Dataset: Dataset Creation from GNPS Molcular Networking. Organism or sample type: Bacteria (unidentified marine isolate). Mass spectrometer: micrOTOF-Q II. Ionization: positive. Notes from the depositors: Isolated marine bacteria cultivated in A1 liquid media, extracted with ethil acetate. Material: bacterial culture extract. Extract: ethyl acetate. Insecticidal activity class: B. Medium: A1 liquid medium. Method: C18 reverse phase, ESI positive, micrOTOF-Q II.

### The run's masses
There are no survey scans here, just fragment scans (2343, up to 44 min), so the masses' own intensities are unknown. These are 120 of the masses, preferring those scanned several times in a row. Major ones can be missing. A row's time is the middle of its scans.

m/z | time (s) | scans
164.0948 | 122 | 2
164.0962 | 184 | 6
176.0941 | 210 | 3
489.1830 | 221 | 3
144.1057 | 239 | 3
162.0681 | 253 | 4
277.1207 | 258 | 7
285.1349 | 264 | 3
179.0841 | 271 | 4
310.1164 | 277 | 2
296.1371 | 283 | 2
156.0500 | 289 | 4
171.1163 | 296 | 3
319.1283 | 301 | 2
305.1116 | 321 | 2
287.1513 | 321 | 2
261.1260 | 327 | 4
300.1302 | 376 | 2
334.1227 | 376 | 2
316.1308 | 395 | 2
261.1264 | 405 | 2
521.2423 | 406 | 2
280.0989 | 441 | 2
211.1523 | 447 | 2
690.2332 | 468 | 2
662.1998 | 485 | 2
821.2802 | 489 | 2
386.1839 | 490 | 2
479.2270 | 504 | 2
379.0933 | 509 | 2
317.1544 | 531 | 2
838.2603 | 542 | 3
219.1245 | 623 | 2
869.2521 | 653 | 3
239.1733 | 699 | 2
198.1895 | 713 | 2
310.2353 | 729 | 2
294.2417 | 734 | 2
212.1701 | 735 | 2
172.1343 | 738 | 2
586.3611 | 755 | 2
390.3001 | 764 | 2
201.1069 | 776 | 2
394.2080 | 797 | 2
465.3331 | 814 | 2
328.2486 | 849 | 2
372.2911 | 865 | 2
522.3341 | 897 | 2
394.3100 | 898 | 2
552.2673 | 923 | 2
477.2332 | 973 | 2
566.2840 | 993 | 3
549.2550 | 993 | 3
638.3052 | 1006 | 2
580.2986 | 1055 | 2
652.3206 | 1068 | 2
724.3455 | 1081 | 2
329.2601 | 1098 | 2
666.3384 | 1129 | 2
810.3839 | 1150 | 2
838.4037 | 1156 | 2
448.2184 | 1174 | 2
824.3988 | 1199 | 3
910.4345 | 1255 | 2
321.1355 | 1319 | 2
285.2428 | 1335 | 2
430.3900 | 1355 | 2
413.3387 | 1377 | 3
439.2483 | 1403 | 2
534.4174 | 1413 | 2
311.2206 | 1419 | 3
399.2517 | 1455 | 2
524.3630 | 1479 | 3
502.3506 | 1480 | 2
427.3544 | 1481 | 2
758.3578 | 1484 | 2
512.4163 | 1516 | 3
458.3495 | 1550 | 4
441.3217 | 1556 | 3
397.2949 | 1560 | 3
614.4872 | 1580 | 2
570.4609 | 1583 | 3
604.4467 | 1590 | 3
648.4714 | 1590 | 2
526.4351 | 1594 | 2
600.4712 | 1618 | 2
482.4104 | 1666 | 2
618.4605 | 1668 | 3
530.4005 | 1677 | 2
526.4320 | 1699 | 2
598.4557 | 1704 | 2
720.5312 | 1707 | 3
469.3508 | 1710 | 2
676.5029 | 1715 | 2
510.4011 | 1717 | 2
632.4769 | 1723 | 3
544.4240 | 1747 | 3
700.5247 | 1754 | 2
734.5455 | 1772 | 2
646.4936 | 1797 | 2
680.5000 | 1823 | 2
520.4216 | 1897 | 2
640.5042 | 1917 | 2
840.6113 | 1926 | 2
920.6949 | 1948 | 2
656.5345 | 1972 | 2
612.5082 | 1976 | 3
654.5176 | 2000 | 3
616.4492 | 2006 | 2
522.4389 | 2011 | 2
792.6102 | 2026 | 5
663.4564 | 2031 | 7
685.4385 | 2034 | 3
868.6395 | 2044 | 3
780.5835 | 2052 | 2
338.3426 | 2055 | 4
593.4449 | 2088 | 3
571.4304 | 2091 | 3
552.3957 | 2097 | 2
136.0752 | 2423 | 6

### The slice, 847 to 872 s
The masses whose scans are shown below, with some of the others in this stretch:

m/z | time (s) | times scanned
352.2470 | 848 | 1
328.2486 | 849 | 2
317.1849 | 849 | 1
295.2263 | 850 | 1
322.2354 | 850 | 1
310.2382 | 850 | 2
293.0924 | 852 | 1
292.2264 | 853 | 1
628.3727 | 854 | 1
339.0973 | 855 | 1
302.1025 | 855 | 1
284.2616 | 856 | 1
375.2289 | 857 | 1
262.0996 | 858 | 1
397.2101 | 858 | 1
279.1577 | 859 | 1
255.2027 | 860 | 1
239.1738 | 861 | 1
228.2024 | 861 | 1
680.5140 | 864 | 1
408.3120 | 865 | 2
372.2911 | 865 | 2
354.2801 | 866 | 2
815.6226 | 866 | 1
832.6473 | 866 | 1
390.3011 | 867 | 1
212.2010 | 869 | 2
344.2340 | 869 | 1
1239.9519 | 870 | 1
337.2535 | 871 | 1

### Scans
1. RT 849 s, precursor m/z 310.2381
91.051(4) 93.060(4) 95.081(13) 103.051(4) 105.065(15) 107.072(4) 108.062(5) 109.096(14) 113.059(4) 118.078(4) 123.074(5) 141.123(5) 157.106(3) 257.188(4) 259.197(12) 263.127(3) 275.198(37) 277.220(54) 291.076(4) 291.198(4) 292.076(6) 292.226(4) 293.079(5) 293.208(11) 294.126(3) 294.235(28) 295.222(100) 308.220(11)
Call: Mass differences fit NH3 to 293.208, H2O + NH3 to 275.198. Best ion formula, uncertain: C18H32NO3+. Some main peaks are unassigned, so the spectrum may be mixed.

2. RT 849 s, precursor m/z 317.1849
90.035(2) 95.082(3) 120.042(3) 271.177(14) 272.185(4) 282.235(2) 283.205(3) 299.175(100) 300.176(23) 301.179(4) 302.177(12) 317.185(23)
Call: Likely formula C18H24N2O3 ([M+H]+, ion C18H25N2O3+). (p = 0.82)

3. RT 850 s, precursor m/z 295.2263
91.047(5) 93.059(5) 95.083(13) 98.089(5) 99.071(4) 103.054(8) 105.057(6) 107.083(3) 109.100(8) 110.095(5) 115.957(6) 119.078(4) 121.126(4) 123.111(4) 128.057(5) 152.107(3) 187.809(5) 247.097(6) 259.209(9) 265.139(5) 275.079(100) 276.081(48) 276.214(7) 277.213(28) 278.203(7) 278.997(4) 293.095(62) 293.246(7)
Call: Mass differences fit H2O to 277.213. Best ion formula, uncertain: C18H31O3+. Possibly formed in the source. Some main peaks are unassigned, so the spectrum may be mixed.

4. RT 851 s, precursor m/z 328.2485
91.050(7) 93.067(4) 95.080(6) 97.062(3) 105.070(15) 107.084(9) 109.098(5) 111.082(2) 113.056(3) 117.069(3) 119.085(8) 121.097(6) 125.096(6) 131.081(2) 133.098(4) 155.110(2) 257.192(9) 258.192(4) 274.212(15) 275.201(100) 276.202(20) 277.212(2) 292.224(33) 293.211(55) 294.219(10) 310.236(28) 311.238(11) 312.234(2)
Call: Ion formula C18H34NO4+; adduct and structure open. (p = 0.99)

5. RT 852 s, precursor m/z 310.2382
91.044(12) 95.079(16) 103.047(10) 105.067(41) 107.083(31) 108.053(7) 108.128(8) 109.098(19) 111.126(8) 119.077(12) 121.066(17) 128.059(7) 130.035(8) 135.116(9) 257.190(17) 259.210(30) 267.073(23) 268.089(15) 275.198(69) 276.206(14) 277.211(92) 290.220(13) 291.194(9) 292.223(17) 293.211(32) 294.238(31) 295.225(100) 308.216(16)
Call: Mass differences fit NH3 to 293.211, H2O + NH3 to 275.198. Best ion formula, uncertain: C18H32NO3+.

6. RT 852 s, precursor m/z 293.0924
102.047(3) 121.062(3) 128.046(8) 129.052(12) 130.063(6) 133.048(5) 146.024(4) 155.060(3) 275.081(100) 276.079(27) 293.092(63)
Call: Mass differences fit H2O to 275.081. Likely formula C17H12N2O3 ([M+H]+, ion C17H13N2O3+). (p = 0.73)

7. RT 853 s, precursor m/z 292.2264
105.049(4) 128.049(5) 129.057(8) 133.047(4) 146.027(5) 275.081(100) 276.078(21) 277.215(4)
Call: Best ion formula, uncertain: C18H30NO2+. This ion alone may not settle the call. Some main peaks are unassigned, so the spectrum may be mixed.

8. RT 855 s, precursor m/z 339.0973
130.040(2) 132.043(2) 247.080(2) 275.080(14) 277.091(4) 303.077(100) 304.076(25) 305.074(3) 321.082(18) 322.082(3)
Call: Mass differences fit 2 H2O to 303.077, CH2O2 + H2O to 275.080. No confident formula. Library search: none.

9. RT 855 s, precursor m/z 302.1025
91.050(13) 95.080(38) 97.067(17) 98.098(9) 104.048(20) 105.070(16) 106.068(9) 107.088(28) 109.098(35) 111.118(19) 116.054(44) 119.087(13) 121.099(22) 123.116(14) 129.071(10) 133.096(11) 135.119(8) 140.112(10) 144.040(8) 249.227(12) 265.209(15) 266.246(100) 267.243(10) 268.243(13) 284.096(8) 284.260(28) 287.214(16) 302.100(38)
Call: Low-mass fragments fit 111.118 C8H15+, 98.098 C6H12N+. No confident formula. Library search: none.

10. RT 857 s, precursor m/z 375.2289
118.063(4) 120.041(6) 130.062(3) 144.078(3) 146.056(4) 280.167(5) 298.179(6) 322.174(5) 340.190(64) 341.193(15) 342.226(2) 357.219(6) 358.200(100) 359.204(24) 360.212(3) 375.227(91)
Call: Mass differences fit NH3 to 358.200, H2O + NH3 to 340.190. Best ion formula, uncertain: C21H31N2O4+. (p = 0.87)

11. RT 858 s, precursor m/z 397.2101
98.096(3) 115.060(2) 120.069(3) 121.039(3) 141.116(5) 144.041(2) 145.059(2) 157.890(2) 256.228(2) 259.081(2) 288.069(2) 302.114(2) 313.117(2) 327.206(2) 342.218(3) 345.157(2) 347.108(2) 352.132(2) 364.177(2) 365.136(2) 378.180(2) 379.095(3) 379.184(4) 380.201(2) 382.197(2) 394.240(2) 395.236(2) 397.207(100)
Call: Best ion formula, uncertain: C21H30N2NaO4+. This ion alone may not settle the call.

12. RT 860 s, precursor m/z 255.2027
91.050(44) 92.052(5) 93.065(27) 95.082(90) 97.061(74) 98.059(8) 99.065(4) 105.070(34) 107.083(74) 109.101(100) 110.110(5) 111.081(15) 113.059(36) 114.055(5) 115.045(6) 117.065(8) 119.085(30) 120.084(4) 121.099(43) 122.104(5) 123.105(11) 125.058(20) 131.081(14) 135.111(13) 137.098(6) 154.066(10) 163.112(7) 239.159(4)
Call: No confident formula. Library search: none.

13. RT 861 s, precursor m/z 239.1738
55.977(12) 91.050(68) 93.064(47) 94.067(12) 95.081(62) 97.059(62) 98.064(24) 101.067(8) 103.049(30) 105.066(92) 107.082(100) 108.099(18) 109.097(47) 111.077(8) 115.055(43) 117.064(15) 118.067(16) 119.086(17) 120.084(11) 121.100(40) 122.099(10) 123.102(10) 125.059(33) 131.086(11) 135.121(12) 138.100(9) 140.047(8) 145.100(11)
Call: Low-mass fragments fit 117.064 C4H9N2O2+. Candidate ion formulas, none certain: C13H23N2O2+, score 0.10. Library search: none.

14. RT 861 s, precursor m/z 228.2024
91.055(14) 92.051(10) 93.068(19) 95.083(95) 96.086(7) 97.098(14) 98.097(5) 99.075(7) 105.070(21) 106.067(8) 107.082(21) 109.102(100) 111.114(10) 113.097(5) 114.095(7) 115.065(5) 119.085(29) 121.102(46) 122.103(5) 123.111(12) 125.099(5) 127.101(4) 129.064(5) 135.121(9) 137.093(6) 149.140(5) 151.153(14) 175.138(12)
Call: No confident formula. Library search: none.

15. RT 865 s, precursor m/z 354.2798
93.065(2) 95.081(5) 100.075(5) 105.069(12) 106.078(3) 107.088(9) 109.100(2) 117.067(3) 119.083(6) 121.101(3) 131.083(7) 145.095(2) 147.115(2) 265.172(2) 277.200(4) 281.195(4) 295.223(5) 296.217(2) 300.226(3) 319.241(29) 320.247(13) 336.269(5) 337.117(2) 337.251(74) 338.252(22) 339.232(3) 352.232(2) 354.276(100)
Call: Mass differences fit NH3 to 337.251, H2O + NH3 to 319.241. Best ion formula, uncertain: C24H36NO+. (p = 0.64)

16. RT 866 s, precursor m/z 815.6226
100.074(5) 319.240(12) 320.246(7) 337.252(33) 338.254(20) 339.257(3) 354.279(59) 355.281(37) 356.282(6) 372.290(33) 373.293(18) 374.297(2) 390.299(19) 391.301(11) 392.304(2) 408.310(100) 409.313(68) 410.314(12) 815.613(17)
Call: Ion formula C48H83N2O8+; adduct and structure open. (p = 0.92)

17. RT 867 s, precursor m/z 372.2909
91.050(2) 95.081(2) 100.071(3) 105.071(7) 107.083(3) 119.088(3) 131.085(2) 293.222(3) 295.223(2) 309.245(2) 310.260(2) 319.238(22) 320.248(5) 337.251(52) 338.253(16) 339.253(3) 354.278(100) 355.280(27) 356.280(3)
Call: Ion formula C24H38NO2+; adduct and structure open. (p = 0.97) Class: Steroids and steroid derivatives.

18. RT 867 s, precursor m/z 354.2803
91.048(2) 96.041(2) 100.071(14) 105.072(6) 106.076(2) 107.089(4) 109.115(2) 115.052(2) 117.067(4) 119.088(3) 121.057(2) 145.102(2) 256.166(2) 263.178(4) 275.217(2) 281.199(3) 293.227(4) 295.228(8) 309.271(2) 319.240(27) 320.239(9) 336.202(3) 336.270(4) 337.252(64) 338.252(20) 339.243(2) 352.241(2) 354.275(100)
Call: Mass differences fit NH3 to 337.252, H2O + NH3 to 319.240. Best ion formula, uncertain: C24H36NO+. (p = 0.64).
Structure candidates for C24H35NO [M+H]+, most likely first: CC12CCCC3CC(C4CCCC(Cc5ccccc5)C4)(CC(N)C31)O2 (in silico): 0.09 | C=C1CCC2C(C3CC(C)CC13)C2(C(N)C=O)C1C=CC2CCCC2C1: 0.06 | CC1(C)OC2(C3CC(c4ccccc4)CC4(CCC4)C3)CCC1C(N)C2 (in silico): 0.03 | not listed: 0.82

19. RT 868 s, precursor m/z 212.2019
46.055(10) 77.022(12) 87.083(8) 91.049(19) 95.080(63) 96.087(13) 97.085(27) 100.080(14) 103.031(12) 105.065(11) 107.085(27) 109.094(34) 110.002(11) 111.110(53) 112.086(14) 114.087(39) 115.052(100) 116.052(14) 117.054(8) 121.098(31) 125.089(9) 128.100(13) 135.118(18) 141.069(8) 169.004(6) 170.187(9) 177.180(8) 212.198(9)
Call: No confident formula. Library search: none.

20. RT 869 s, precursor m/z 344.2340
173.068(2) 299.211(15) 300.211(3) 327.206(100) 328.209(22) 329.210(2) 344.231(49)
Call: Likely formula C20H29N3O2 ([M+H]+, ion C20H30N3O2+). (p = 0.96)

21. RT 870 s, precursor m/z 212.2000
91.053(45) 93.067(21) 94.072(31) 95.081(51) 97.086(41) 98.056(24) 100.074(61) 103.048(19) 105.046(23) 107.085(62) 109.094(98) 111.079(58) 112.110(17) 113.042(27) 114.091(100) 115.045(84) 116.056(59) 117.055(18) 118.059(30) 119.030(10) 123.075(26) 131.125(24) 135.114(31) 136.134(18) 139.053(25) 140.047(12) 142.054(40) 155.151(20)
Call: Best ion formula, uncertain: C13H26NO+. Some main peaks are unassigned, so the spectrum may be mixed.

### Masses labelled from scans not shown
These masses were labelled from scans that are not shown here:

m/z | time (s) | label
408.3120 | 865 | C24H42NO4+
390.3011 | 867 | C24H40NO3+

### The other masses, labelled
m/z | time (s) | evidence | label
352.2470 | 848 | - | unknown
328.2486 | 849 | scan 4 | C18H34NO4+
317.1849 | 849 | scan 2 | probably C18H24N2O3 [M+H]+
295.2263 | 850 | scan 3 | tentatively C18H31O3+ (the spectrum may be mixed)
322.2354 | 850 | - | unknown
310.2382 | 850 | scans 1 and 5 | tentatively C18H32NO3+ (the spectrum may be mixed)
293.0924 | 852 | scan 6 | probably C17H12N2O3 [M+H]+
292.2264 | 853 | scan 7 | tentatively C18H30NO2+ (the spectrum may be mixed)
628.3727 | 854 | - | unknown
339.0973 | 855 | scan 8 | unknown
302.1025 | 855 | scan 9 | unknown
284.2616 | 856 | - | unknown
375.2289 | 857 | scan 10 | tentatively C21H31N2O4+
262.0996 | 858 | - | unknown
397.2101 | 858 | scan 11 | tentatively C21H30N2NaO4+
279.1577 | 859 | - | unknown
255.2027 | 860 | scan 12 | unknown
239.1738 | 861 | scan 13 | unknown
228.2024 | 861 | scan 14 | unknown
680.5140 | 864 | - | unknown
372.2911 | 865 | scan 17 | C24H38NO2+
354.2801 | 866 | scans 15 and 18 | tentatively C24H36NO+
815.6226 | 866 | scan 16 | C48H83N2O8+
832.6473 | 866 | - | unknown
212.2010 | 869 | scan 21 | tentatively C13H26NO+ (the spectrum may be mixed)
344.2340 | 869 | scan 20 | probably C20H29N3O2 [M+H]+
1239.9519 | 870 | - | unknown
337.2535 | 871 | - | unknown